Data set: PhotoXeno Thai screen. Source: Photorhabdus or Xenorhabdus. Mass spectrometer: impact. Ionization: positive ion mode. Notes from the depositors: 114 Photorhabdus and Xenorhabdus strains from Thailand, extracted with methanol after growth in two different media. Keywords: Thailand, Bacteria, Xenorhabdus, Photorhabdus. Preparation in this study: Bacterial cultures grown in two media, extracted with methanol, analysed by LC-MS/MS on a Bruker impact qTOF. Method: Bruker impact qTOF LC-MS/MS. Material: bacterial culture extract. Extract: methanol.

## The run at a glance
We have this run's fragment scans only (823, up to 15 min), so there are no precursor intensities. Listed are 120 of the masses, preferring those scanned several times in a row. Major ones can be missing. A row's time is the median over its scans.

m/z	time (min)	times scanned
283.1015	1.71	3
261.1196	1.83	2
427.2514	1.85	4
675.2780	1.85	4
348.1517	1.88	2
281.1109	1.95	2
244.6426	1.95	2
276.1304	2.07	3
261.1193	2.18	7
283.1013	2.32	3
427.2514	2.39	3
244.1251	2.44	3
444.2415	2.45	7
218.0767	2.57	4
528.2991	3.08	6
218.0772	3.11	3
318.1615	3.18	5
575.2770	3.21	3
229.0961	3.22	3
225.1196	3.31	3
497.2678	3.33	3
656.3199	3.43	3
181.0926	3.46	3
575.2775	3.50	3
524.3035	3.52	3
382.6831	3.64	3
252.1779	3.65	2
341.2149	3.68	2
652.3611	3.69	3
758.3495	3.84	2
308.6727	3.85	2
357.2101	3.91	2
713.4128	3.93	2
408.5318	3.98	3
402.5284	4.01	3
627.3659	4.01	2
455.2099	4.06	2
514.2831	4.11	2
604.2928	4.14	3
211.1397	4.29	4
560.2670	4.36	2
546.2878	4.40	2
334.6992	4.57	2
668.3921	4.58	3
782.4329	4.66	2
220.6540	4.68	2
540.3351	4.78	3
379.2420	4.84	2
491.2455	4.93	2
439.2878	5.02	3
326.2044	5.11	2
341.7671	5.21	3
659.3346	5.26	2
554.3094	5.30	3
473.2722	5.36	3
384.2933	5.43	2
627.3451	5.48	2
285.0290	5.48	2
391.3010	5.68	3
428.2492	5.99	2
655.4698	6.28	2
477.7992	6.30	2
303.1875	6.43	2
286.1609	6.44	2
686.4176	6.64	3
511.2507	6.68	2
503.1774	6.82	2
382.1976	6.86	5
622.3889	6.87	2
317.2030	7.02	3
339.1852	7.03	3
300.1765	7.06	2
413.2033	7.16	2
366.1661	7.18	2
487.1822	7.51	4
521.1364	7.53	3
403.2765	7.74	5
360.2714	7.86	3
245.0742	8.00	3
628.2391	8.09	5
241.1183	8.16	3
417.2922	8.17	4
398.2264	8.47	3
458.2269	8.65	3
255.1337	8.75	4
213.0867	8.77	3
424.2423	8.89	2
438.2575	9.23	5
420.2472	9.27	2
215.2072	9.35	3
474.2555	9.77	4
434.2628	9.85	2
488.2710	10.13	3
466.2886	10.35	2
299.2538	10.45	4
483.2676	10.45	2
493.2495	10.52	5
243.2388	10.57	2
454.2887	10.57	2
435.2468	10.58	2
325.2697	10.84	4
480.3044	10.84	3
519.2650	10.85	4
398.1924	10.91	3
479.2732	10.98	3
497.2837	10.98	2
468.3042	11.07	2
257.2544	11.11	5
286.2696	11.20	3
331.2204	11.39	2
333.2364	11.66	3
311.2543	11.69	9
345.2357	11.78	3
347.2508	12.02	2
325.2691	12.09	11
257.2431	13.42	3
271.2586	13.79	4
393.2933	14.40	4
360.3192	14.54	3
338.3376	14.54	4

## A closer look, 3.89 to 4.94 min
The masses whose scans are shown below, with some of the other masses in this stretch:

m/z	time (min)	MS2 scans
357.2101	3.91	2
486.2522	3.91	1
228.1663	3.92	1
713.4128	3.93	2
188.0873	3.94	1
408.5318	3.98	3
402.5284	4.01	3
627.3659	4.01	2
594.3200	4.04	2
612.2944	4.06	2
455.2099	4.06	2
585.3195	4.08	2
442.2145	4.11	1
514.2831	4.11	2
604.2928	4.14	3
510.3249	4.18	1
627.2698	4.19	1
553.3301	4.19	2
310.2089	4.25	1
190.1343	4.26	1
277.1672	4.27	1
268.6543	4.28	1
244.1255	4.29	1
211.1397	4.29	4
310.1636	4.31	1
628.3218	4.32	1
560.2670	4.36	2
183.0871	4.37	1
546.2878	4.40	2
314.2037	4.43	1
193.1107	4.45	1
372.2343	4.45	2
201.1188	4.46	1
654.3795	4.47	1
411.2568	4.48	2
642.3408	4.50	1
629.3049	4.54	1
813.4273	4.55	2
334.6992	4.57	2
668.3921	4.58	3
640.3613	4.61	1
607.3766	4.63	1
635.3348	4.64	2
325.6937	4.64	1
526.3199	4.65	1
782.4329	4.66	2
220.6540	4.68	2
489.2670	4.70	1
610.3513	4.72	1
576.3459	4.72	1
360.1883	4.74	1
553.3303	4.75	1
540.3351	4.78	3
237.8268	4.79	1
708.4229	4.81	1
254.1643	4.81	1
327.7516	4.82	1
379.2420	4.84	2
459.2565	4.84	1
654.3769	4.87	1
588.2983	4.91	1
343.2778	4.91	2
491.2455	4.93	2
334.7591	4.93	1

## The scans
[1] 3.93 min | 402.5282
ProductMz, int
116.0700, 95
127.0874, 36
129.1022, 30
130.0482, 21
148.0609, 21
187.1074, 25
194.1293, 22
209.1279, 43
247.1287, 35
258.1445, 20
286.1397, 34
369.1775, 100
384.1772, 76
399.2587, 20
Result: Fragments with one fitting formula: 127.0874 C6H11N2O+, 116.0700 C5H10NO2+.

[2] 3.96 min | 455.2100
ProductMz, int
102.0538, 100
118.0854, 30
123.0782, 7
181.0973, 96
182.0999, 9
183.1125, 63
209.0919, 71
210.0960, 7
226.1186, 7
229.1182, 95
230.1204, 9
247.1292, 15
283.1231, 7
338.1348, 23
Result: Composition C20H31N4O8+; not identified further.

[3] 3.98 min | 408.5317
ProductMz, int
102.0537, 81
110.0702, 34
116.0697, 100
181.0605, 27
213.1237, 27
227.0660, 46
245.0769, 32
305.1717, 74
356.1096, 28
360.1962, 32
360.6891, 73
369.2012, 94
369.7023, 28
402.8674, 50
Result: Fragments with one fitting formula: 116.0697 C5H10NO2+, 102.0537 C4H8NO2+.

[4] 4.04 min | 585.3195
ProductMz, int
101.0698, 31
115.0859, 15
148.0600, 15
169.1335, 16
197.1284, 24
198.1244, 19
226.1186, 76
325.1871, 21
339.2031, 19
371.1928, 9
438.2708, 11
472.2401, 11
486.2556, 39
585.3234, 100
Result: [M+H]+ of C26H44N6O9; a weak lead is CC(C)CC(NC(=O)C(CCC(N)=O)NC(=O)C1CCCN1C(=O)C(N)C(C)C)C(=O)NC(CCC(=O)O)C(=O)O or something close to it. Likely class: Polypeptides.
Structure candidates for C26H44N6O9 [M+H]+, most likely first:
  CC(C)CC(NC(=O)C(CCC(N)=O)NC(=O)C1CCCN1C(=O)C(N)C(C)C)C(=O)NC(CCC(=O)O)C(=O)O: 0.22
  CCC(C)C(NC(=O)C(CCC(N)=O)NC(=O)C1CCCN1C(=O)C(N)C(C)C)C(=O)NC(CCC(=O)O)C(=O)O (in silico): 0.04
  not listed: 0.74

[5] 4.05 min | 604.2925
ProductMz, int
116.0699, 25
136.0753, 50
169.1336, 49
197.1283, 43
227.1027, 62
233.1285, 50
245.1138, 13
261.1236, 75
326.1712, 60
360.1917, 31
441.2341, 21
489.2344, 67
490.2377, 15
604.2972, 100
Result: Fragments: 489.2344 C24H33N4O7+, 136.0753 C8H10NO+. Likely beta-casochemotide-1, CC(C)C(NC(=O)C1CCCN1C(=O)C(N)Cc1ccc(O)cc1)C(=O)NC(CCC(=O)O)C(=O)N1CCCC1C(=O)O or a close isomer (C29H41N5O9, [M+H]+). Likely class: Polypeptides.

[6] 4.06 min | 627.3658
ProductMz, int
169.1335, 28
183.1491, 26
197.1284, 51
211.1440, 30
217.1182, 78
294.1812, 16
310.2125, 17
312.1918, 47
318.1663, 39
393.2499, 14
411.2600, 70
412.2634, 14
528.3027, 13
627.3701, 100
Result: [M+H]+ of C29H50N6O9; a weak lead is CCC(C)C(NC(=O)C1CCCN1C(=O)C(N)C(C)C)C(=O)NC(C(=O)N1CCCC1C(=O)NC(C(=O)O)C(C)O)C(C)O or something close to it.
Structure candidates for C29H50N6O9 [M+H]+, most likely first:
  CCC(C)C(NC(=O)C1CCCN1C(=O)C(N)C(C)C)C(=O)NC(C(=O)N1CCCC1C(=O)NC(C(=O)O)C(C)O)C(C)O: 0.26
  CC(C)CC(NC(=O)C1CCCN1C(=O)C(N)C(C)C)C(=O)NC(C(=O)N1CCCC1C(=O)NC(C(=O)O)C(C)O)C(C)O (in silico): 0.06
  not listed: 0.68

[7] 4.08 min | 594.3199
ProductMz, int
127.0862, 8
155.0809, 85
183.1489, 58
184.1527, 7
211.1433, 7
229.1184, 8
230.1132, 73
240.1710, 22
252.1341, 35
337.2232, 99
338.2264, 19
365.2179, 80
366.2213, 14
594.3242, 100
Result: [M+H]+ of C27H43N7O8; a weak lead is CCC(C)C(NC(=O)C1CCCN1C(=O)CNC(=O)C1CCCN1)C(=O)N1CCCC1C(=O)NC(CC(N)=O)C(=O)O or something close to it.

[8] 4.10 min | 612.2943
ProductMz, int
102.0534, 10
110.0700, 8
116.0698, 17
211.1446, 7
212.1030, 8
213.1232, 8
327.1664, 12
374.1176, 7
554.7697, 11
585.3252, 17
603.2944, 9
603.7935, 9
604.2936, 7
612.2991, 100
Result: Fragments with one fitting formula: 116.0698 C5H10NO2+, 102.0534 C4H8NO2+.

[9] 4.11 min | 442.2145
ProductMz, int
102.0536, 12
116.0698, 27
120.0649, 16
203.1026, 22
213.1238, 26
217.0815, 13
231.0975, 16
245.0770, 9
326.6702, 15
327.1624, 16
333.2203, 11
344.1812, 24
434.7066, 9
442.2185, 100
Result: Best ion formula, uncertain: C20H32N3O8+. This ion alone may not settle the call.

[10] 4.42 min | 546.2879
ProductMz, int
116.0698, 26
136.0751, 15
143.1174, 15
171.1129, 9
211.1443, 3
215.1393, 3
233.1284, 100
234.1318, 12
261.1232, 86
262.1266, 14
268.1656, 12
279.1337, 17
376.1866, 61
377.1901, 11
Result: Ion C27H40N5O7+, likely [M+H]+ of C27H39N5O7; structure open.
Structure candidates for C27H39N5O7 [M+H]+, most likely first:
  CC(N)C(=O)NC(C(=O)N1CCCC1C(=O)NC(Cc1ccc(O)cc1)C(=O)N1CCCC1C(=O)O)C(C)C: 0.09
  CCC(C)C(NC(=O)CN)C(=O)N1CCCC1C(=O)NC(Cc1ccc(O)cc1)C(=O)N1CCCC1C(=O)O (in silico): 0.03
  not listed: 0.88

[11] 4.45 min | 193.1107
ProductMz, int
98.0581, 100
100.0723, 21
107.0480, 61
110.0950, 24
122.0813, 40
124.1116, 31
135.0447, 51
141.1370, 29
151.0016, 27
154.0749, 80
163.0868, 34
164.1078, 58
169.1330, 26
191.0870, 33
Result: Fragments with one fitting formula: 141.1370 C8H17N2+.

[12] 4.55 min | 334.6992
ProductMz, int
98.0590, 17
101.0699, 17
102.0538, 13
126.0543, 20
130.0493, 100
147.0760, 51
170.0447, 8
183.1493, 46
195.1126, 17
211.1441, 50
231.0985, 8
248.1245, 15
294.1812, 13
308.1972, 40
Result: Fragments with one fitting formula: 102.0538 C4H8NO2+, 101.0699 C4H9N2O+.

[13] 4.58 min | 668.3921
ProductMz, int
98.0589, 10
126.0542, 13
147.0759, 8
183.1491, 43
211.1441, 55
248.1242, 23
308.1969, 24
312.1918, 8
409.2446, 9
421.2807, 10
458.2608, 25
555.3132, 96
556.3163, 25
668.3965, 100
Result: [M+H]+ of C31H53N7O9; a weak lead is CCC(C)C(N)C(=O)N1CCCC1C(=O)N1CCCC1C(=O)NC(CC(C)C)C(=O)NC(C(=O)NC(CCC(N)=O)C(=O)O)C(C)O or something close to it. Likely class: Polypeptides.
Structure candidates for C31H53N7O9 [M+H]+, most likely first:
  CCC(C)C(N)C(=O)N1CCCC1C(=O)N1CCCC1C(=O)NC(CC(C)C)C(=O)NC(C(=O)NC(CCC(N)=O)C(=O)O)C(C)O: 0.37
  CCC(C)C(N)C(=O)N1CCCC1C(=O)N1CCCC1C(=O)NC(C(=O)NC(C(=O)NC(CCC(N)=O)C(=O)O)C(C)O)C(C)CC (in silico): 0.03
  not listed: 0.60

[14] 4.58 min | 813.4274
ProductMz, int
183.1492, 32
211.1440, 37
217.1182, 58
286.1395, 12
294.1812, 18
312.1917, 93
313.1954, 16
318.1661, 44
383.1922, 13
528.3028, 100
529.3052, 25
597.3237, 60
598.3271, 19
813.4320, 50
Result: Peaks explained: 211.1440 C11H19N2O2+, 183.1492 C10H19N2O+. Ion C36H61N8O13+, likely [M+H]+ of C36H60N8O13; structure open.

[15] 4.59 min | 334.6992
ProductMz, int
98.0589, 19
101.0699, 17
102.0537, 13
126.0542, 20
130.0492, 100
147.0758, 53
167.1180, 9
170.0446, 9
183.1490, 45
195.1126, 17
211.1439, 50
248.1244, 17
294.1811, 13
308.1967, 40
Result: Fragments with one fitting formula: 102.0537 C4H8NO2+, 101.0699 C4H9N2O+.

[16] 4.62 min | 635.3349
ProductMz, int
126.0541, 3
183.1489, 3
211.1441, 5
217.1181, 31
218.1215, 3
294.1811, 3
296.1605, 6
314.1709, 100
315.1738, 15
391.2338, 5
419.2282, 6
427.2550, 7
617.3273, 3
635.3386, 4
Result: Ion C30H47N6O9+, likely [M+H]+ of C30H46N6O9; structure open. Likely class: Polypeptides.
Structure candidates for C30H46N6O9 [M+H]+, most likely first:
  CC(C)CC(NC(=O)C1CCCN1C(=O)C1CCC(=O)N1)C(=O)N1CCCC1C(=O)N1CCCC1C(=O)NC(C(=O)O)C(C)O (in silico): 0.13
  CCC(C)C(NC(=O)C1CCCN1C(=O)C1CCC(=O)N1)C(=O)N1CCCC1C(=O)N1CCCC1C(=O)NC(C(=O)O)C(C)O (in silico): 0.03
  not listed: 0.84

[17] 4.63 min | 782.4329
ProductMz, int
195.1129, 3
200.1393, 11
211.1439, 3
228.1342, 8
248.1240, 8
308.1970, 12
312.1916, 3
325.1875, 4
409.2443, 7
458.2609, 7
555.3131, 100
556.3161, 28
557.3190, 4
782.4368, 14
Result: Assigned product ions: 228.1342 C10H18N3O3+, 200.1393 C9H18N3O2+. [M+H]+ of C35H59N9O11; a weak lead is CCC(C)C(NC(=O)C(N)CC(N)=O)C(=O)N1CCCC1C(=O)N1CCCC1C(=O)NC(CC(C)C)C(=O)NC(C(=O)NC(CCC(N)=O)C(=O)O)C(C)O or something close to it.
Structure candidates for C35H59N9O11 [M+H]+, most likely first:
  CCC(C)C(NC(=O)C(N)CC(N)=O)C(=O)N1CCCC1C(=O)N1CCCC1C(=O)NC(CC(C)C)C(=O)NC(C(=O)NC(CCC(N)=O)C(=O)O)C(C)O: 0.26
  not listed: 0.74

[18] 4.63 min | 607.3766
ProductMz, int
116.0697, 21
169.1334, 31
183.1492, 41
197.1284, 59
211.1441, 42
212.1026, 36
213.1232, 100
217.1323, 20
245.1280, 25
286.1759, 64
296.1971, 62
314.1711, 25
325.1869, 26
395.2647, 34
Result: Assigned product ions: 213.1232 C10H17N2O3+, 211.1441 C11H19N2O2+, 197.1284 C10H17N2O2+, 183.1492 C10H19N2O+. [M+H]+ of C30H50N6O7; a weak lead is CC(C)C(NC(=O)C1CCCN1)C(=O)NC(C(=O)NC(C(=O)N1CCCC1C(=O)N1CCCC1C(=O)O)C(C)C)C(C)C or something close to it.
Structure candidates for C30H50N6O7 [M+H]+, most likely first:
  CC(C)C(NC(=O)C1CCCN1)C(=O)NC(C(=O)NC(C(=O)N1CCCC1C(=O)N1CCCC1C(=O)O)C(C)C)C(C)C: 0.21
  CC(C)C(N)C(=O)N1CCCC1C(=O)NC(C(=O)NC(C(=O)N1CCCC1C(=O)N1CCCC1C(=O)O)C(C)C)C(C)C (in silico): 0.06
  not listed: 0.73

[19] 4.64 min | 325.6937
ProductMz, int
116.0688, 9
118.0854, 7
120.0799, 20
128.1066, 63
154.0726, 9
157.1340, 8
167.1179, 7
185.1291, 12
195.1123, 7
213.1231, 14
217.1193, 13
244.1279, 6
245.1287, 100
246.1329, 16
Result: Fragments with one fitting formula: 118.0854 C5H12NO2+, 116.0688 C5H10NO2+.

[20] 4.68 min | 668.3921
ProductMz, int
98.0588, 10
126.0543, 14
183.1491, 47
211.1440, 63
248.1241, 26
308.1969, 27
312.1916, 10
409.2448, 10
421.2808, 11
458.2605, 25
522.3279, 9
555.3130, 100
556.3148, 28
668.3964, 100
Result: [M+H]+ of C31H53N7O9; a weak lead is CCC(C)C(N)C(=O)N1CCCC1C(=O)N1CCCC1C(=O)NC(CC(C)C)C(=O)NC(C(=O)NC(CCC(N)=O)C(=O)O)C(C)O or something close to it.
Structure candidates for C31H53N7O9 [M+H]+, most likely first:
  CCC(C)C(N)C(=O)N1CCCC1C(=O)N1CCCC1C(=O)NC(CC(C)C)C(=O)NC(C(=O)NC(CCC(N)=O)C(=O)O)C(C)O: 0.37
  CCC(C)C(N)C(=O)N1CCCC1C(=O)N1CCCC1C(=O)NC(C(=O)NC(C(=O)NC(CCC(N)=O)C(=O)O)C(C)O)C(C)CC (in silico): 0.03
  not listed: 0.60

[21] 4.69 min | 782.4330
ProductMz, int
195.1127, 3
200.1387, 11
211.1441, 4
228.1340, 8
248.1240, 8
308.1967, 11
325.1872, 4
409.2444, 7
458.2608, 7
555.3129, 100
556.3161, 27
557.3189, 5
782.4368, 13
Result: [M+H]+ of C35H59N9O11; a weak lead is CCC(C)C(NC(=O)C(N)CC(N)=O)C(=O)N1CCCC1C(=O)N1CCCC1C(=O)NC(CC(C)C)C(=O)NC(C(=O)NC(CCC(N)=O)C(=O)O)C(C)O or something close to it. Likely class: Polypeptides.
Structure candidates for C35H59N9O11 [M+H]+, most likely first:
  CCC(C)C(NC(=O)C(N)CC(N)=O)C(=O)N1CCCC1C(=O)N1CCCC1C(=O)NC(CC(C)C)C(=O)NC(C(=O)NC(CCC(N)=O)C(=O)O)C(C)O: 0.26
  not listed: 0.74

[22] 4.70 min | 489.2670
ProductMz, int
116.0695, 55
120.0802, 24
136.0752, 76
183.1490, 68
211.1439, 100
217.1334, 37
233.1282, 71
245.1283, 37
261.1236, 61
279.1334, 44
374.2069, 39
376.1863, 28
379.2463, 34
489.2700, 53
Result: [M+H]+ of C25H36N4O6; a weak lead is CC(C)CC(N)C(=O)N1CCCC1C(=O)NC(Cc1ccc(O)cc1)C(=O)N1CCCC1C(=O)O or something close to it. Likely class: Polypeptides.
Structure candidates for C25H36N4O6 [M+H]+, most likely first:
  CC(C)CC(N)C(=O)N1CCCC1C(=O)NC(Cc1ccc(O)cc1)C(=O)N1CCCC1C(=O)O: 0.18
  CCC(C)C(N)C(=O)N1CCCC1C(=O)NC(Cc1ccc(O)cc1)C(=O)N1CCCC1C(=O)O (in silico): 0.04
  not listed: 0.78

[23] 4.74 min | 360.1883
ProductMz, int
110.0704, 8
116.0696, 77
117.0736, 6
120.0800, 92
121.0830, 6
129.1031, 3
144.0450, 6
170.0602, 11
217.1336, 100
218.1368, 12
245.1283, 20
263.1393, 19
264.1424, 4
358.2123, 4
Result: [M+H]+ of C19H25N3O4; a weak lead is Pro-Phe-Pro, O=C(NC(Cc1ccccc1)C(=O)N1CCCC1C(=O)O)C1CCCN1 or something close to it.

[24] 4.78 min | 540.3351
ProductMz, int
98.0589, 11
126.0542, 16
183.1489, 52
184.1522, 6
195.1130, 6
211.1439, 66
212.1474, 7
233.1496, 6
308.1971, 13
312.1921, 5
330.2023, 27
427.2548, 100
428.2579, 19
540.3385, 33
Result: Assigned product ions: 211.1439 C11H19N2O2+, 183.1489 C10H19N2O+. Ion C26H46N5O7+, likely [M+H]+ of C26H45N5O7; structure open.
Structure candidates for C26H45N5O7 [M+H]+, most likely first:
  CCC(C)C(N)C(=O)N1CCCC1C(=O)N1CCCC1C(=O)NC(CC(C)C)C(=O)NC(C(=O)O)C(C)O: 0.46
  CCC(C)C(N)C(=O)N1CCCC1C(=O)N1CCCC1C(=O)NC(C(=O)NC(C(=O)O)C(C)O)C(C)CC (in silico): 0.04
  CC(C)CC(N)C(=O)N1CCCC1C(=O)N1CCCC1C(=O)NC(CC(C)C)C(=O)NC(C(=O)O)C(C)O (in silico): 0.03
  not listed: 0.47

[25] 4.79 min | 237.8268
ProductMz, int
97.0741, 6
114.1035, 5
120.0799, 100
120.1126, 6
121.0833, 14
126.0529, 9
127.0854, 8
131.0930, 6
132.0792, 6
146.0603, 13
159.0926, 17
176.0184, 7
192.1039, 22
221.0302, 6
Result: No confident match or formula.

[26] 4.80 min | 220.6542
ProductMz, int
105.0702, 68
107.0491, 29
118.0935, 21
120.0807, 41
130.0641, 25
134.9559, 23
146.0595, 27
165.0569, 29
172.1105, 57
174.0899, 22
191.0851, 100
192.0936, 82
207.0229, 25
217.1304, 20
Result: Not annotated.

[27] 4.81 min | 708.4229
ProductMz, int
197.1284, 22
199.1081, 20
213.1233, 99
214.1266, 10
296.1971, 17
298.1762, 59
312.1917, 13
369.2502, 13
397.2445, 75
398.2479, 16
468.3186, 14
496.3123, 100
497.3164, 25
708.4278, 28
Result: Likely CC(C)C(NC(=O)C(NC(=O)C1CCCN1C(=O)C(N)C(C)O)C(C)C)C(=O)NC(C(=O)N1CCCC1C(=O)N1CCCC1C(=O)O)C(C)C or a close isomer (C34H57N7O9, [M+H]+).

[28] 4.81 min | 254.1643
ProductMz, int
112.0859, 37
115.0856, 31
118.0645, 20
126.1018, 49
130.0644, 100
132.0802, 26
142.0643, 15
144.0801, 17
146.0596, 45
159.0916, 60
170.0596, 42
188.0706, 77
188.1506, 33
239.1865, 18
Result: Not annotated.

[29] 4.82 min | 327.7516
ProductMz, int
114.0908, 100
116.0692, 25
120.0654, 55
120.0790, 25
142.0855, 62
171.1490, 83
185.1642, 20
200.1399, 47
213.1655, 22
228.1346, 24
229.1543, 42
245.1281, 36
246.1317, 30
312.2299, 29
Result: Fragments with one fitting formula: 116.0692 C5H10NO2+.

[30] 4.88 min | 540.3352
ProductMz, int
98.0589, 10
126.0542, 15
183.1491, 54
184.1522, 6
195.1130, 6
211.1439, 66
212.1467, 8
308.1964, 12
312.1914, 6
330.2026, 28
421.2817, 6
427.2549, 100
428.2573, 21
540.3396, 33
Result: Fragment formulas: 308.1964 C16H26N3O3+, 211.1439 C11H19N2O2+, 183.1491 C10H19N2O+, 126.0542 C6H8NO2+. Ion C26H46N5O7+, likely [M+H]+ of C26H45N5O7; structure open.
Structure candidates for C26H45N5O7 [M+H]+, most likely first:
  CCC(C)C(N)C(=O)N1CCCC1C(=O)N1CCCC1C(=O)NC(CC(C)C)C(=O)NC(C(=O)O)C(C)O: 0.46
  CCC(C)C(N)C(=O)N1CCCC1C(=O)N1CCCC1C(=O)NC(C(=O)NC(C(=O)O)C(C)O)C(C)CC (in silico): 0.04
  CC(C)CC(N)C(=O)N1CCCC1C(=O)N1CCCC1C(=O)NC(CC(C)C)C(=O)NC(C(=O)O)C(C)O (in silico): 0.03
  not listed: 0.47

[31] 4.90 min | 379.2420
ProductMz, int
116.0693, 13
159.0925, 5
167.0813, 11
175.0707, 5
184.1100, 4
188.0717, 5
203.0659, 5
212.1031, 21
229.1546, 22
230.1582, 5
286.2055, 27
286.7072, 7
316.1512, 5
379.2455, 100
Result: Fragments with one fitting formula: 116.0693 C5H10NO2+.

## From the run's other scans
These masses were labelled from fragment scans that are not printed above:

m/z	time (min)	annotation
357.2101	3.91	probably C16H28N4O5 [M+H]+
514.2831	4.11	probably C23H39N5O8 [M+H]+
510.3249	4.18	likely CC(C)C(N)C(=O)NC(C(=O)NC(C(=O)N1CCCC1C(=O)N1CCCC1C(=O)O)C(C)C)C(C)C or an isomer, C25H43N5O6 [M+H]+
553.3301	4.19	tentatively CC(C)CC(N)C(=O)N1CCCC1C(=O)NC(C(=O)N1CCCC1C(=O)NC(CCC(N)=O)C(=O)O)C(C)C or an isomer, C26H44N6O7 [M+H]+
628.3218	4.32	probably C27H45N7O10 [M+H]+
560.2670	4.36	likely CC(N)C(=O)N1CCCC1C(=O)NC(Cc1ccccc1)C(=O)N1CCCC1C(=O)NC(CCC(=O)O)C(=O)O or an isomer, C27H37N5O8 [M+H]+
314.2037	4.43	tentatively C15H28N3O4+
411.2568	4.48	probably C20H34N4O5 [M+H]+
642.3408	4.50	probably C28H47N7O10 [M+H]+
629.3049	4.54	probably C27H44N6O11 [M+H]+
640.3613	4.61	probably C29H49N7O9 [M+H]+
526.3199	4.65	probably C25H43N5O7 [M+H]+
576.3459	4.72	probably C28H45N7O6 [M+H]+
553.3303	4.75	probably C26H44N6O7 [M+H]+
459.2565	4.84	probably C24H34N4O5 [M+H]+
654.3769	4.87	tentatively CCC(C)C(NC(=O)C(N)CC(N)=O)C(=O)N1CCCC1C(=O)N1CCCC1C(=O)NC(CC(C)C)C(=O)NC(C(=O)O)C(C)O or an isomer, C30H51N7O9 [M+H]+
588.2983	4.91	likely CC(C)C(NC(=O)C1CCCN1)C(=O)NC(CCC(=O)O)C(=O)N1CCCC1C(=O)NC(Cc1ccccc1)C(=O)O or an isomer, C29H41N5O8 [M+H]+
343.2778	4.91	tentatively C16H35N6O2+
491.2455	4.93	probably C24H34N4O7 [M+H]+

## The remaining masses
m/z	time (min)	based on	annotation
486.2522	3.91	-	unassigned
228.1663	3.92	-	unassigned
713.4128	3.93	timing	probably [2M+H]+ of the molecule that gives 357.2101 (C16H28N4O5)
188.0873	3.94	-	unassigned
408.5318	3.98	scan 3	unassigned
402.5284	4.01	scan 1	unassigned
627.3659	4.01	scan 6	tentatively CCC(C)C(NC(=O)C1CCCN1C(=O)C(N)C(C)C)C(=O)NC(C(=O)N1CCCC1C(=O)NC(C(=O)O)C(C)O)C(C)O or an isomer, C29H50N6O9 [M+H]+
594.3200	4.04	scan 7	tentatively CCC(C)C(NC(=O)C1CCCN1C(=O)CNC(=O)C1CCCN1)C(=O)N1CCCC1C(=O)NC(CC(N)=O)C(=O)O or an isomer, C27H43N7O8 [M+H]+
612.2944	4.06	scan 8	unassigned
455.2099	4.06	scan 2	C20H31N4O8+
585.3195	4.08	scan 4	tentatively CC(C)CC(NC(=O)C(CCC(N)=O)NC(=O)C1CCCN1C(=O)C(N)C(C)C)C(=O)NC(CCC(=O)O)C(=O)O or an isomer, C26H44N6O9 [M+H]+
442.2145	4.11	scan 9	tentatively C20H32N3O8+
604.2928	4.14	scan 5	likely beta-casochemotide-1 or an isomer, C29H41N5O9 [M+H]+
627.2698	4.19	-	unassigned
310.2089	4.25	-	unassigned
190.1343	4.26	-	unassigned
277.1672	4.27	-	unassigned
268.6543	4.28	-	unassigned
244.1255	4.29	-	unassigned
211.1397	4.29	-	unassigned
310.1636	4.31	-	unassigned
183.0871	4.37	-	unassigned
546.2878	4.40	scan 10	probably C27H39N5O7 [M+H]+
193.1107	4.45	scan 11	unassigned
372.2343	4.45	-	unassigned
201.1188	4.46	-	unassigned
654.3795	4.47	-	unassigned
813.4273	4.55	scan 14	probably C36H60N8O13 [M+H]+
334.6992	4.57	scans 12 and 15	unassigned
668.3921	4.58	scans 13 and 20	tentatively CCC(C)C(N)C(=O)N1CCCC1C(=O)N1CCCC1C(=O)NC(CC(C)C)C(=O)NC(C(=O)NC(CCC(N)=O)C(=O)O)C(C)O or an isomer, C31H53N7O9 [M+H]+
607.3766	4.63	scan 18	tentatively CC(C)C(NC(=O)C1CCCN1)C(=O)NC(C(=O)NC(C(=O)N1CCCC1C(=O)N1CCCC1C(=O)O)C(C)C)C(C)C or an isomer, C30H50N6O7 [M+H]+
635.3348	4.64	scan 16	probably C30H46N6O9 [M+H]+
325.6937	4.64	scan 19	unassigned
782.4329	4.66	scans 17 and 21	tentatively CCC(C)C(NC(=O)C(N)CC(N)=O)C(=O)N1CCCC1C(=O)N1CCCC1C(=O)NC(CC(C)C)C(=O)NC(C(=O)NC(CCC(N)=O)C(=O)O)C(C)O or an isomer, C35H59N9O11 [M+H]+
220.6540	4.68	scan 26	unassigned
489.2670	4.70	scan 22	tentatively CC(C)CC(N)C(=O)N1CCCC1C(=O)NC(Cc1ccc(O)cc1)C(=O)N1CCCC1C(=O)O or an isomer, C25H36N4O6 [M+H]+
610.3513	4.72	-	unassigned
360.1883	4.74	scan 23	tentatively Pro-Phe-Pro or an isomer, C19H25N3O4 [M+H]+
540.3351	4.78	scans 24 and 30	probably C26H45N5O7 [M+H]+
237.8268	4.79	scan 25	unassigned
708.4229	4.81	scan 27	likely CC(C)C(NC(=O)C(NC(=O)C1CCCN1C(=O)C(N)C(C)O)C(C)C)C(=O)NC(C(=O)N1CCCC1C(=O)N1CCCC1C(=O)O)C(C)C or an isomer, C34H57N7O9 [M+H]+
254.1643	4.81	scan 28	unassigned
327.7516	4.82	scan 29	unassigned
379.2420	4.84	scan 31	unassigned
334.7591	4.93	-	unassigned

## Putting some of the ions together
- At 3.91 min, 2 masses probably come from one molecule, C16H28N4O5: 357.2101 [M+H]+ and 713.4128 [2M+H]+.